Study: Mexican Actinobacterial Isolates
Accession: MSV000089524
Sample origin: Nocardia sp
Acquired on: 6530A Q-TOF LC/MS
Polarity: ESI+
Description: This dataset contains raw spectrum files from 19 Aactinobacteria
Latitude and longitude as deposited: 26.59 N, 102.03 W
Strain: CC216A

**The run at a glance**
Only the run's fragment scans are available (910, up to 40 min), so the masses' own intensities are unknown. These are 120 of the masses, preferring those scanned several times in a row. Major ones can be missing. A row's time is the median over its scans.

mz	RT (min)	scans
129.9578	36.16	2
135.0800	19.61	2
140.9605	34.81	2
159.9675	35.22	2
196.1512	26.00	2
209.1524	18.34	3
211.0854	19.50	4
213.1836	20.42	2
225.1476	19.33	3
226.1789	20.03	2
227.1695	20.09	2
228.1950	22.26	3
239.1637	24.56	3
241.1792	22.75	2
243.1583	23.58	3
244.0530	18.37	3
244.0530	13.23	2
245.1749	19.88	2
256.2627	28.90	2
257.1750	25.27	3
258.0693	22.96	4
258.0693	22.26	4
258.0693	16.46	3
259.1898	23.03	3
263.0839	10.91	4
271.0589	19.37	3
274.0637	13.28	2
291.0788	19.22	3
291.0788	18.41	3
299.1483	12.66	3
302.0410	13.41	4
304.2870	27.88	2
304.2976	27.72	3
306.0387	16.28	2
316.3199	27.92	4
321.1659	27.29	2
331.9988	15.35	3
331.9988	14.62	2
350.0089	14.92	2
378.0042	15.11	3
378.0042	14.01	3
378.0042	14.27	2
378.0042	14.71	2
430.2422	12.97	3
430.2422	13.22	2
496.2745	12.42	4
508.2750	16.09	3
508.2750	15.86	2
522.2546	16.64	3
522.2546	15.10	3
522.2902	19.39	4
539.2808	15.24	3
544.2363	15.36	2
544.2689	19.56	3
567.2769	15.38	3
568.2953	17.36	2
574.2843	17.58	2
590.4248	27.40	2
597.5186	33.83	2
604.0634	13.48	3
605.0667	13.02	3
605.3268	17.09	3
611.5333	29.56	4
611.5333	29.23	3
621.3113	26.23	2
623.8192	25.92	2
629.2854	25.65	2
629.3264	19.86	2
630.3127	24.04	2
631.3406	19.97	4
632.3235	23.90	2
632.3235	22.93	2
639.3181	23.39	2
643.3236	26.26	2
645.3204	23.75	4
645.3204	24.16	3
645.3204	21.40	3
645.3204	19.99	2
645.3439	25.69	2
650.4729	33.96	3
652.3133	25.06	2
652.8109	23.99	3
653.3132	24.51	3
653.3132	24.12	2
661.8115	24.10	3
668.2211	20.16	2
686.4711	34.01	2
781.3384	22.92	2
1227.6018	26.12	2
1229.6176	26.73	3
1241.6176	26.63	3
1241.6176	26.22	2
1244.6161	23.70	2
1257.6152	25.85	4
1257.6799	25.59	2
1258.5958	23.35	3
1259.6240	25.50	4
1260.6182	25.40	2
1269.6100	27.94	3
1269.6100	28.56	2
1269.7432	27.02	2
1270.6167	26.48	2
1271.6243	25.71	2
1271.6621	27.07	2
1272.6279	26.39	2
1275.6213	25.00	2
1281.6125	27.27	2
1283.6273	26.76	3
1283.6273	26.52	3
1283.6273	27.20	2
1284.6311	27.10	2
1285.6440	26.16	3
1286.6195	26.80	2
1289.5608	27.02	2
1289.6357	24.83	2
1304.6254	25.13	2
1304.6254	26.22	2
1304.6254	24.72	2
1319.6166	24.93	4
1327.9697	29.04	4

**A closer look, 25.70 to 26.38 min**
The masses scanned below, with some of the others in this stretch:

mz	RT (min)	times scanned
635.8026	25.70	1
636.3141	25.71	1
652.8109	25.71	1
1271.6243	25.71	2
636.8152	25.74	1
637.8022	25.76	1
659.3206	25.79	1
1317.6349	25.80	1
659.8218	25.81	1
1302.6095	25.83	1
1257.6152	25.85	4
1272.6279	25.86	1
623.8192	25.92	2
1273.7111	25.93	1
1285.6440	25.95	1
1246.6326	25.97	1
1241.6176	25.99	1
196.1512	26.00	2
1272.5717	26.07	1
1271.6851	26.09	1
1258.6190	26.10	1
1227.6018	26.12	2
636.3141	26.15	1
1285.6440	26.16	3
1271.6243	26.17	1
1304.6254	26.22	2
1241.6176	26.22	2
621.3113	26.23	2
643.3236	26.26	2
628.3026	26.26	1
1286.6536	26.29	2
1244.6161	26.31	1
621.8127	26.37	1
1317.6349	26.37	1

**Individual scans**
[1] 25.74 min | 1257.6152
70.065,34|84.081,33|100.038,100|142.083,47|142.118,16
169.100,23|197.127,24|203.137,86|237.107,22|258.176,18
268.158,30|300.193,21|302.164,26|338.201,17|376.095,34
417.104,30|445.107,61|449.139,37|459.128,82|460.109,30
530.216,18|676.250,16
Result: Ion C61H85N12O17+, likely [M+H]+ of C61H84N12O17; structure open. This scan alone may not settle the call.
Assigned peaks:
- 169.100: C13H13+
- 100.038: C4H6NO2+
- 84.081: C5H10N+
- 70.065: C4H8N+

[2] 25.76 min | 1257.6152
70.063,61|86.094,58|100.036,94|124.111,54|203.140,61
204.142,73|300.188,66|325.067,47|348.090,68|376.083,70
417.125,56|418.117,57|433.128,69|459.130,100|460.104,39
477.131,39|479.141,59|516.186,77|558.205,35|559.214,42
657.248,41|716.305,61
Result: Ion C61H85N12O17+, likely [M+H]+ of C61H84N12O17; structure open. This scan alone may not settle the call.
Assigned peaks:
- 124.111: C8H14N+
- 86.094: C5H12N+

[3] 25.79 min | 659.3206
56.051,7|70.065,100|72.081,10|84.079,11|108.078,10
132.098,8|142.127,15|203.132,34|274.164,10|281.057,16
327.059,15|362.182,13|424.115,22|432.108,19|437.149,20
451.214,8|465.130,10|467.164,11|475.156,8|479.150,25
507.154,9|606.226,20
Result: Fragments with one fitting formula: 84.079 C5H10N+, 72.081 C4H10N+, 70.065 C4H8N+. Commonly read as 70.065 (proline immonium), though other structures fit. No confident formula. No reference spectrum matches.

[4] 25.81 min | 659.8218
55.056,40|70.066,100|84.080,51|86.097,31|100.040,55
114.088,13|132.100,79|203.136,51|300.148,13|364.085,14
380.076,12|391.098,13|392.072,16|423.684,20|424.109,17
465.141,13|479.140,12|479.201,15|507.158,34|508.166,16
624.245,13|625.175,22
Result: Fragments with one fitting formula: 100.040 C4H6NO2+, 86.097 C5H12N+, 84.080 C5H10N+, 70.066 C4H8N+, 55.056 C4H7+. Commonly read as 86.097 (leucine or isoleucine immonium), 84.080 (lysine or pipecolate immonium), 70.066 (proline immonium), though other structures fit. No confident formula. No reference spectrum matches.

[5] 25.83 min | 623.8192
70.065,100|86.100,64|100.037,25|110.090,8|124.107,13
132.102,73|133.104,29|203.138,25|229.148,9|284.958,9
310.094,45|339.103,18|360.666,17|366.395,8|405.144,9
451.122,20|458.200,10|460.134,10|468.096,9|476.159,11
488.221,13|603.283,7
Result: Fragments with one fitting formula: 70.065 C4H8N+. Commonly read as 70.065 (proline immonium), though other structures fit. No confident formula. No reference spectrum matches.

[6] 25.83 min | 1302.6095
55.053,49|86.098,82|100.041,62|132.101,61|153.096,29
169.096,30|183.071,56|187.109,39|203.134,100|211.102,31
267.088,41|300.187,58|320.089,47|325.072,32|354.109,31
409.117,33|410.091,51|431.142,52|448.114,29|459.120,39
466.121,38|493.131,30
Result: Fragments with one fitting formula: 55.053 C4H7+. No confident formula. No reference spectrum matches.

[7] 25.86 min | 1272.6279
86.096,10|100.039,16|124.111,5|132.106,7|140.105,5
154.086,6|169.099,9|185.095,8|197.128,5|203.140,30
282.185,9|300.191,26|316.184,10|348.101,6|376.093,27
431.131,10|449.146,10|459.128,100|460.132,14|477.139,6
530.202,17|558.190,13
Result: Tentatively Actinomycin X0(beta), Cc1c2oc3c(C)ccc(C(=O)NC4C(=O)NC(C(C)C)C(=O)N5CCCC5C(=O)N(C)CC(=O)N(C)C(C(C)C)C(=O)OC4C)c3nc-2c(C(=O)NC2C(=O)NC(C(C)C)C(=O)N3CC(O)CC3C(=O)N(C)CC(=O)N(C)C(C(C)C)C(=O)OC2C)c(N)c1=O or a related isomer (C62H86N12O17, [M+H]+). What was isolated is the M+1 isotope of that ion.

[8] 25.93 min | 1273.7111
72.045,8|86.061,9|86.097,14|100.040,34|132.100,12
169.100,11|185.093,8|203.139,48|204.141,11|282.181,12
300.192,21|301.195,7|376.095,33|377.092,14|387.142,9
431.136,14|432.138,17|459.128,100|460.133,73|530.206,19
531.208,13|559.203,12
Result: Fragments with one fitting formula: 100.040 C4H6NO2+, 86.097 C5H12N+, 86.061 C4H8NO+, 72.045 C3H6NO+. No confident formula. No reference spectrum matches.

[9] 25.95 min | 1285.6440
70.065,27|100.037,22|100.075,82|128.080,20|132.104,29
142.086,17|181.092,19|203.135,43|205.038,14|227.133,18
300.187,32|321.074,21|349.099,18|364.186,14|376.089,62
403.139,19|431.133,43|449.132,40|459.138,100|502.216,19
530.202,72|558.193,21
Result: Ion formula probably C63H89N12O17+.
Assigned peaks:
- 181.092: C4H13N4O4+
- 142.086: C7H12NO2+
- 100.075: C5H10NO+
- 70.065: C4H8N+
Structure candidates for C63H88N12O17 [M+H]+, most likely first:
- CCC(C)C1NC(=O)C(NC(=O)c2c3nc4c(C(=O)NC5C(=O)NC(C(C)C)C(=O)N6CCCC6C(=O)N(C)CC(=O)N(C)C(C(C)C)C(=O)OC5C)ccc(C)c4oc-3c(C)c(=O)c2N)C(C)OC(=O)C(C(C)C)N(C)C(=O)CN(C)C(=O)C2CC(O)CN2C1=O 0.20
- COc1cc(C(=O)NC2C(=O)NC(C(C)C)C(=O)N3CCCC3C(=O)N(C)CC(=O)N(C)C(C(C)C)C(=O)OC2C)c2nc3c(C(=O)NC4C(=O)NC(C(C)C)C(=O)N5CCCC5C(=O)N(C)CC(=O)N(C)C(C(C)C)C(=O)OC4C)c(N)c(=O)c(C)c-3oc2c1C 0.14
- Actinomycin Pip 1e, Cc1c2oc3c(C)ccc(C(=O)NC4C(O)=NC(C(C)C)C(=O)N5CCCC5C(=O)N(C)CC(=O)N(C)C(C(C)C)C(=O)OC4C)c3nc-2c(C(=O)NC2C(O)=NC(C(C)C)C(=O)N3CCC(O)CC3C(=O)N(C)CC(=O)N(C)C(C(C)C)C(=O)OC2C)c(N)c1=O 0.06
- none of these 0.60

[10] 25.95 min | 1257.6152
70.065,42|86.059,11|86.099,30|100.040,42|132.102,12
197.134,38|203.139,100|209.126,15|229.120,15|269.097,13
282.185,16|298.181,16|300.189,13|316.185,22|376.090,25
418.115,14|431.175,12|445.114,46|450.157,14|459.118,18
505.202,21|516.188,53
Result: Fragments with one fitting formula: 86.059 C4H8NO+, 70.065 C4H8N+. Commonly read as 70.065 (proline immonium), though other structures fit. No confident formula. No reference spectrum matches.

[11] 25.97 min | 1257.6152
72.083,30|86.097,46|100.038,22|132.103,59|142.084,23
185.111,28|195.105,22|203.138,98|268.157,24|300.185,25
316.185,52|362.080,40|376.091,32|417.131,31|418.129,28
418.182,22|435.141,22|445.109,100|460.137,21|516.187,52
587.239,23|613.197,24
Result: Fragments with one fitting formula: 86.097 C5H12N+. Commonly read as 86.097 (leucine or isoleucine immonium), though other structures fit. No confident formula. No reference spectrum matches.

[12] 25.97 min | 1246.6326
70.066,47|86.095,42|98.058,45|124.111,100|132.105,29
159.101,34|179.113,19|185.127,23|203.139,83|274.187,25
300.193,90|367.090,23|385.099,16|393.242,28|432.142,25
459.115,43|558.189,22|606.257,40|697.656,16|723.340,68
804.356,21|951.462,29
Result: Fragments with one fitting formula: 86.095 C5H12N+, 70.066 C4H8N+. Commonly read as 86.095 (leucine or isoleucine immonium), 70.066 (proline immonium), though other structures fit. No confident formula. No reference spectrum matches.

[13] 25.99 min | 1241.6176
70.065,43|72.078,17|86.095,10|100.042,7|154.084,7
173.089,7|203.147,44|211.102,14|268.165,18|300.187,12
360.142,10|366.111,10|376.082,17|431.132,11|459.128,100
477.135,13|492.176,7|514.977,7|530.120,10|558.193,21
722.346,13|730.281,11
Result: Ion formula probably C61H85N12O16+. Class: Peptidomimetics.
Assigned peaks:
- 86.095: C5H12N+
- 70.065: C4H8N+
Structure candidates for C61H84N12O16 [M+H]+, most likely first:
- Cc1c2oc3c(C)ccc(C(=O)NC4C(=O)NC(C(C)C)C(=O)N5CCCC5C(=O)N(C)CC(=O)N(C)C(C(C)C)C(=O)OC4C)c3nc-2c(C(=O)NC2C(=O)NC(C(C)C)C(=O)N3CCC3C(=O)N(C)CC(=O)N(C)C(C(C)C)C(=O)OC2C)c(N)c1=O 0.38
- Azetomycin I, Cc1c2oc3c(C)ccc(C(=O)NC4C(O)=NC(C(C)C)C(=O)N5CCC5C(=O)N(C)CC(=O)N(C)C(C(C)C)C(=O)OC4C)c3nc-2c(C(=O)NC2C(O)=NC(C(C)C)C(=O)N3CCCC3C(=O)N(C)CC(=O)N(C)C(C(C)C)C(=O)OC2C)c(N)c1=O 0.04
- Cc1ccc(C(=O)NC2C(=O)NC(C(C)C)C(=O)N3CCCC3C(=O)N(C)CC(=O)N(C)C(C(C)C)C(=O)OC2C)c2nc3c(C(=O)NC4C(=O)NC(C(C)C)C(=O)N5CCCC5C(=O)N(C)CC(=O)N(C)C(C(C)C)C(=O)OC4C)c(N)c(=O)cc-3oc12 0.03
- none of these 0.55

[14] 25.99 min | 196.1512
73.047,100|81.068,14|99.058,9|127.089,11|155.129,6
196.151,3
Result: Likely siloxane background ion.

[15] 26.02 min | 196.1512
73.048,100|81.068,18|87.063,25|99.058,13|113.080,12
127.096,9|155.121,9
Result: Likely siloxane background ion.

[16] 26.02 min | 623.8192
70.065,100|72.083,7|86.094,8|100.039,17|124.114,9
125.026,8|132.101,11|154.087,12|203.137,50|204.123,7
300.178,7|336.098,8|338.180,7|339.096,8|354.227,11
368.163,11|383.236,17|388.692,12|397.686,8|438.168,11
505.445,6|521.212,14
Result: Fragments with one fitting formula: 86.094 C5H12N+, 70.065 C4H8N+. Commonly read as 70.065 (proline immonium), though other structures fit. No confident formula. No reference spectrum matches.

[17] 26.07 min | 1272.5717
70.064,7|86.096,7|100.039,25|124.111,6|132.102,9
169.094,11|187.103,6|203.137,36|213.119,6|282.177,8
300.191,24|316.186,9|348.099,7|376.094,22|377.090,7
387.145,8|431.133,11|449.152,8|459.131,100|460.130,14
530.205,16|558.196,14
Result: Fragments with one fitting formula: 86.096 C5H12N+, 70.064 C4H8N+. No confident formula. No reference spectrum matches.

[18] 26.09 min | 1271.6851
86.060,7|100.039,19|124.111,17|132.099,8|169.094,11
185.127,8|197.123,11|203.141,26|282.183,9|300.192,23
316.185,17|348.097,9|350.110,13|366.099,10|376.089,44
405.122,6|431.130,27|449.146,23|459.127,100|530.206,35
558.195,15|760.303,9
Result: Fragments with one fitting formula: 86.060 C4H8NO+. No confident formula. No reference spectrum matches.

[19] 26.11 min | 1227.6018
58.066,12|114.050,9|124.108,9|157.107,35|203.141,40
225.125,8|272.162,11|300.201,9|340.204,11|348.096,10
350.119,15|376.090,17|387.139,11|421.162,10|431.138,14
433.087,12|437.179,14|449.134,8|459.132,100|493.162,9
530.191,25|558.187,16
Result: Ion formula probably C60H83N12O16+. This scan alone may not settle the call.
Assigned peaks:
- 157.107: C6H13N4O+
- 58.066: C3H8N+
Structure candidates for C60H82N12O16 [M+H]+, most likely first:
- Cc1c2oc3c(C)ccc(C(=O)NC4C(=O)NC(C)C(=O)N5CCCC5C(=O)N(C)CC(=O)N(C)C(C(C)C)C(=O)OC4C)c3nc-2c(C(=O)NC2C(=O)NC(C(C)C)C(=O)N3CCCC3C(=O)N(C)CC(=O)N(C)C(C(C)C)C(=O)OC2C)c(N)c1=O 0.14
- Cc1c2oc3c(C)ccc(C(=O)NC4C(=O)NC(C(C)C)C(=O)N5CCCC5C(=O)N(C)CC(=O)NC(C(C)C)C(=O)OC4C)c3nc-2c(C(=O)NC2C(=O)NC(C(C)C)C(=O)N3CCCC3C(=O)N(C)CC(=O)NC(C(C)C)C(=O)OC2C)c(N)c1=O 0.12
- Azetomycin II, Cc1c2oc3c(C)ccc(C(=O)NC4C(O)=NC(C(C)C)C(=O)N5CCC5C(=O)N(C)CC(=O)N(C)C(C(C)C)C(=O)OC4C)c3nc-2c(C(=O)NC2C(O)=NC(C(C)C)C(=O)N3CCC3C(=O)N(C)CC(=O)N(C)C(C(C)C)C(=O)OC2C)c(N)c1=O 0.11
- 1,8-Didesmethylactinomycin C1, CC(C)C1N=C(O)C(NC(=O)c2c3nc4c(C(=O)NC5C(O)=NC(C(C)C)C(=O)N6CCCC6C(=O)N(C)CC(=O)N(C)C(C(C)C)C(=O)OC5C)cccc4oc-3cc(=O)c2N)C(C)OC(=O)C(C(C)C)N(C)C(=O)CN(C)C(=O)C2CCCN2C1=O 0.03
- none of these 0.60

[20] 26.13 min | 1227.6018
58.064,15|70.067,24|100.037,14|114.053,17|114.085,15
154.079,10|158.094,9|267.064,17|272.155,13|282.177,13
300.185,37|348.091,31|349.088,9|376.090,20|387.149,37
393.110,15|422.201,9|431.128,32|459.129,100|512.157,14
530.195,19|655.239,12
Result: Ion formula probably C60H83N12O16+.
Assigned peaks:
- 70.067: C4H8N+
- 58.064: C3H8N+
Structure candidates for C60H82N12O16 [M+H]+, most likely first:
- Cc1c2oc3c(C)ccc(C(=O)NC4C(=O)NC(C)C(=O)N5CCCC5C(=O)N(C)CC(=O)N(C)C(C(C)C)C(=O)OC4C)c3nc-2c(C(=O)NC2C(=O)NC(C(C)C)C(=O)N3CCCC3C(=O)N(C)CC(=O)N(C)C(C(C)C)C(=O)OC2C)c(N)c1=O 0.19
- Cc1c2oc3c(C)ccc(C(=O)NC4C(=O)NC(C(C)C)C(=O)N5CCCC5C(=O)N(C)CC(=O)NC(C(C)C)C(=O)OC4C)c3nc-2c(C(=O)NC2C(=O)NC(C(C)C)C(=O)N3CCCC3C(=O)N(C)CC(=O)NC(C(C)C)C(=O)OC2C)c(N)c1=O 0.16
- Azetomycin II, Cc1c2oc3c(C)ccc(C(=O)NC4C(O)=NC(C(C)C)C(=O)N5CCC5C(=O)N(C)CC(=O)N(C)C(C(C)C)C(=O)OC4C)c3nc-2c(C(=O)NC2C(O)=NC(C(C)C)C(=O)N3CCC3C(=O)N(C)CC(=O)N(C)C(C(C)C)C(=O)OC2C)c(N)c1=O 0.15
- 1,8-Didesmethylactinomycin C1, CC(C)C1N=C(O)C(NC(=O)c2c3nc4c(C(=O)NC5C(O)=NC(C(C)C)C(=O)N6CCCC6C(=O)N(C)CC(=O)N(C)C(C(C)C)C(=O)OC5C)cccc4oc-3cc(=O)c2N)C(C)OC(=O)C(C(C)C)N(C)C(=O)CN(C)C(=O)C2CCCN2C1=O 0.04
- none of these 0.46

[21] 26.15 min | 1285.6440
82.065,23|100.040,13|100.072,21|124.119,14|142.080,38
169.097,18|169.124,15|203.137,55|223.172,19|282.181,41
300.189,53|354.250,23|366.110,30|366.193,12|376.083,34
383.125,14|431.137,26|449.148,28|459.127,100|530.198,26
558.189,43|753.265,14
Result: Ion C63H89N12O17+, likely [M+H]+ of C63H88N12O17; structure open.
Assigned peaks:
- 169.124: C10H17O2+
- 169.097: C8H13N2O2+
- 100.040: C4H6NO2+
- 82.065: C5H8N+
Structure candidates for C63H88N12O17 [M+H]+, most likely first:
- CCC(C)C1NC(=O)C(NC(=O)c2c3nc4c(C(=O)NC5C(=O)NC(C(C)C)C(=O)N6CCCC6C(=O)N(C)CC(=O)N(C)C(C(C)C)C(=O)OC5C)ccc(C)c4oc-3c(C)c(=O)c2N)C(C)OC(=O)C(C(C)C)N(C)C(=O)CN(C)C(=O)C2CC(O)CN2C1=O 0.37
- COc1cc(C(=O)NC2C(=O)NC(C(C)C)C(=O)N3CCCC3C(=O)N(C)CC(=O)N(C)C(C(C)C)C(=O)OC2C)c2nc3c(C(=O)NC4C(=O)NC(C(C)C)C(=O)N5CCCC5C(=O)N(C)CC(=O)N(C)C(C(C)C)C(=O)OC4C)c(N)c(=O)c(C)c-3oc2c1C 0.25
- Actinomycin Pip 1e, Cc1c2oc3c(C)ccc(C(=O)NC4C(O)=NC(C(C)C)C(=O)N5CCCC5C(=O)N(C)CC(=O)N(C)C(C(C)C)C(=O)OC4C)c3nc-2c(C(=O)NC2C(O)=NC(C(C)C)C(=O)N3CCC(O)CC3C(=O)N(C)CC(=O)N(C)C(C(C)C)C(=O)OC2C)c(N)c1=O 0.15
- none of these 0.23

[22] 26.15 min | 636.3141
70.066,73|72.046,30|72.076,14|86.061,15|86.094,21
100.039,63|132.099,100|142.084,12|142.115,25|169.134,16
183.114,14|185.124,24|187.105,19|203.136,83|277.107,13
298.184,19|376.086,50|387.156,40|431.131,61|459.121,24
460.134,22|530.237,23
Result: Fragments with one fitting formula: 86.061 C4H8NO+, 72.046 C3H6NO+, 70.066 C4H8N+. Commonly read as 70.066 (proline immonium), though other structures fit. No confident formula. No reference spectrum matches.

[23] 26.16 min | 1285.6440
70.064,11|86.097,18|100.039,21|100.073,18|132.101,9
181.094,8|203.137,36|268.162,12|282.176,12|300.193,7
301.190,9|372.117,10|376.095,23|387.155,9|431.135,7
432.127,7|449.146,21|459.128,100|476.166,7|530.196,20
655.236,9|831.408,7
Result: Tentatively CCC(C)C1NC(=O)C(NC(=O)c2c3nc4c(C(=O)NC5C(=O)NC(C(C)C)C(=O)N6CCCC6C(=O)N(C)CC(=O)N(C)C(C(C)C)C(=O)OC5C)ccc(C)c4oc-3c(C)c(=O)c2N)C(C)OC(=O)C(C(C)C)N(C)C(=O)CN(C)C(=O)C2CC(O)CN2C1=O or a related isomer (C63H88N12O17, [M+H]+).
Assigned peaks:
- 100.039: C4H6NO2+
- 86.097: C5H12N+
- 70.064: C4H8N+
Structure candidates for C63H88N12O17 [M+H]+, most likely first:
- CCC(C)C1NC(=O)C(NC(=O)c2c3nc4c(C(=O)NC5C(=O)NC(C(C)C)C(=O)N6CCCC6C(=O)N(C)CC(=O)N(C)C(C(C)C)C(=O)OC5C)ccc(C)c4oc-3c(C)c(=O)c2N)C(C)OC(=O)C(C(C)C)N(C)C(=O)CN(C)C(=O)C2CC(O)CN2C1=O 0.20
- Actinomycin Pip 1e, Cc1c2oc3c(C)ccc(C(=O)NC4C(O)=NC(C(C)C)C(=O)N5CCCC5C(=O)N(C)CC(=O)N(C)C(C(C)C)C(=O)OC4C)c3nc-2c(C(=O)NC2C(O)=NC(C(C)C)C(=O)N3CCC(O)CC3C(=O)N(C)CC(=O)N(C)C(C(C)C)C(=O)OC2C)c(N)c1=O 0.12
- Cc1c2oc3c(C)ccc(C(=O)NC4C(=O)NC(C(C)C)C(=O)N5C(C)CC(O)C5C(=O)N(C)CC(=O)N(C)C(C(C)C)C(=O)OC4C)c3nc-2c(C(=O)NC2C(=O)NC(C(C)C)C(=O)N3CCCC3C(=O)N(C)CC(=O)N(C)C(C(C)C)C(=O)OC2C)c(N)c1=O (in silico) 0.08
- COc1cc(C(=O)NC2C(=O)NC(C(C)C)C(=O)N3CCCC3C(=O)N(C)CC(=O)N(C)C(C(C)C)C(=O)OC2C)c2nc3c(C(=O)NC4C(=O)NC(C(C)C)C(=O)N5CCCC5C(=O)N(C)CC(=O)N(C)C(C(C)C)C(=O)OC4C)c(N)c(=O)c(C)c-3oc2c1C 0.06
- none of these 0.54

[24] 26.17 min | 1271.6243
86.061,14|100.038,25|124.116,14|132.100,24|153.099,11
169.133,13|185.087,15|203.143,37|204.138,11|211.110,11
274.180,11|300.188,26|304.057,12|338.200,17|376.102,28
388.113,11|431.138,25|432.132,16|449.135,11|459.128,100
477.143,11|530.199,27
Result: Tentatively Actinomycin X0(beta), Cc1c2oc3c(C)ccc(C(=O)NC4C(=O)NC(C(C)C)C(=O)N5CCCC5C(=O)N(C)CC(=O)N(C)C(C(C)C)C(=O)OC4C)c3nc-2c(C(=O)NC2C(=O)NC(C(C)C)C(=O)N3CC(O)CC3C(=O)N(C)CC(=O)N(C)C(C(C)C)C(=O)OC2C)c(N)c1=O or a related isomer (C62H86N12O17, [M+H]+). Class: Peptidomimetics.
Assigned peaks:
- 204.138: C13H18NO+
- 203.143: C14H19O+
- 169.133: C9H17N2O+
- 86.061: C4H8NO+
Structure candidates for C62H86N12O17 [M+H]+, most likely first:
- Actinomycin X0(beta), Cc1c2oc3c(C)ccc(C(=O)NC4C(=O)NC(C(C)C)C(=O)N5CCCC5C(=O)N(C)CC(=O)N(C)C(C(C)C)C(=O)OC4C)c3nc-2c(C(=O)NC2C(=O)NC(C(C)C)C(=O)N3CC(O)CC3C(=O)N(C)CC(=O)N(C)C(C(C)C)C(=O)OC2C)c(N)c1=O 0.31
- Cc1c2oc3c(C)c(O)c(N)c(C(=O)NC4C(=O)NC(C(C)C)C(=O)N5CCCC5C(=O)N(C)CC(=O)N(C)C(C(C)C)C(=O)OC4C)c3nc-2c(C(=O)NC2C(=O)NC(C(C)C)C(=O)N3CCCC3C(=O)N(C)CC(=O)N(C)C(C(C)C)C(=O)OC2C)cc1=O 0.11
- Cc1c2oc3c(C)ccc(C(=O)NC4C(=O)NC(C(C)C)C(=O)N5CC(O)CC5C(=O)N(C)CC(=O)N(C)C(C(C)C)C(=O)OC4C)c3nc-2c(C(=O)NC2C(=O)NC(C(C)C)C(=O)N3CCCC3C(=O)N(C)CC(=O)N(C)C(C(C)C)C(=O)OC2C)c(N)c1=O 0.10
- none of these 0.48

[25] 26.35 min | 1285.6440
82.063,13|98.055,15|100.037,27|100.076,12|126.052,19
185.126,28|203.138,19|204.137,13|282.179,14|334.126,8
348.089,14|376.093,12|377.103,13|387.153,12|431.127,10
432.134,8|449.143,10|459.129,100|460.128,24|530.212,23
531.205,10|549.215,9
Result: Ion C63H89N12O17+, likely [M+H]+ of C63H88N12O17; structure open.
Assigned peaks:
- 204.137: C13H18NO+
- 100.076: C5H10NO+
Structure candidates for C63H88N12O17 [M+H]+, most likely first:
- COc1cc(C(=O)NC2C(=O)NC(C(C)C)C(=O)N3CCCC3C(=O)N(C)CC(=O)N(C)C(C(C)C)C(=O)OC2C)c2nc3c(C(=O)NC4C(=O)NC(C(C)C)C(=O)N5CCCC5C(=O)N(C)CC(=O)N(C)C(C(C)C)C(=O)OC4C)c(N)c(=O)c(C)c-3oc2c1C 0.29
- CCC(C)C1NC(=O)C(NC(=O)c2c3nc4c(C(=O)NC5C(=O)NC(C(C)C)C(=O)N6CCCC6C(=O)N(C)CC(=O)N(C)C(C(C)C)C(=O)OC5C)ccc(C)c4oc-3c(C)c(=O)c2N)C(C)OC(=O)C(C(C)C)N(C)C(=O)CN(C)C(=O)C2CC(O)CN2C1=O 0.29
- Actinomycin Pip 1e, Cc1c2oc3c(C)ccc(C(=O)NC4C(O)=NC(C(C)C)C(=O)N5CCCC5C(=O)N(C)CC(=O)N(C)C(C(C)C)C(=O)OC4C)c3nc-2c(C(=O)NC2C(O)=NC(C(C)C)C(=O)N3CCC(O)CC3C(=O)N(C)CC(=O)N(C)C(C(C)C)C(=O)OC2C)c(N)c1=O 0.10
- none of these 0.32

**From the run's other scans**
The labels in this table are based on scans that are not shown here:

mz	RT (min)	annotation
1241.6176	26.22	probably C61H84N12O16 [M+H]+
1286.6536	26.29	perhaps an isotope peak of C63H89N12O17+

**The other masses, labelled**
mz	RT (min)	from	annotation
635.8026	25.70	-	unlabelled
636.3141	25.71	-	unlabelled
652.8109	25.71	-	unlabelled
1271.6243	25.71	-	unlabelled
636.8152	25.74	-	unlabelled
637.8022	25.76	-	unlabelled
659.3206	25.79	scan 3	unlabelled
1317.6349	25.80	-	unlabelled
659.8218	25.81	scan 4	unlabelled
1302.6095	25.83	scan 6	unlabelled
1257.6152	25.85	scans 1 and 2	probably C61H84N12O17 [M+H]+
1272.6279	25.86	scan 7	perhaps an isotope peak of C62H87N12O17+
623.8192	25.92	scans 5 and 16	unlabelled
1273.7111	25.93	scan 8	unlabelled
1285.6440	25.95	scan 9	tentatively C63H89N12O17+
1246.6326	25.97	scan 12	unlabelled
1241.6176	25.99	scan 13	tentatively C61H85N12O16+
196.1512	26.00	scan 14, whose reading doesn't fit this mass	unlabelled
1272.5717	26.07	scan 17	unlabelled
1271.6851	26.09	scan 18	unlabelled
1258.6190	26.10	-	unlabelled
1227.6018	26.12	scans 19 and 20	tentatively C60H83N12O16+
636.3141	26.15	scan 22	unlabelled
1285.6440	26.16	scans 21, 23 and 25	tentatively CCC(C)C1NC(=O)C(NC(=O)c2c3nc4c(C(=O)NC5C(=O)NC(C(C)C)C(=O)N6CCCC6C(=O)N(C)CC(=O)N(C)C(C(C)C)C(=O)OC5C)ccc(C)c4oc-3c(C)c(=O)c2N)C(C)OC(=O)C(C(C)C)N(C)C(=O)CN(C)C(=O)C2CC(O)CN2C1=O or an isomer, C63H88N12O17 [M+H]+
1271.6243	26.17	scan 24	tentatively Actinomycin X0(beta) or an isomer, C62H86N12O17 [M+H]+
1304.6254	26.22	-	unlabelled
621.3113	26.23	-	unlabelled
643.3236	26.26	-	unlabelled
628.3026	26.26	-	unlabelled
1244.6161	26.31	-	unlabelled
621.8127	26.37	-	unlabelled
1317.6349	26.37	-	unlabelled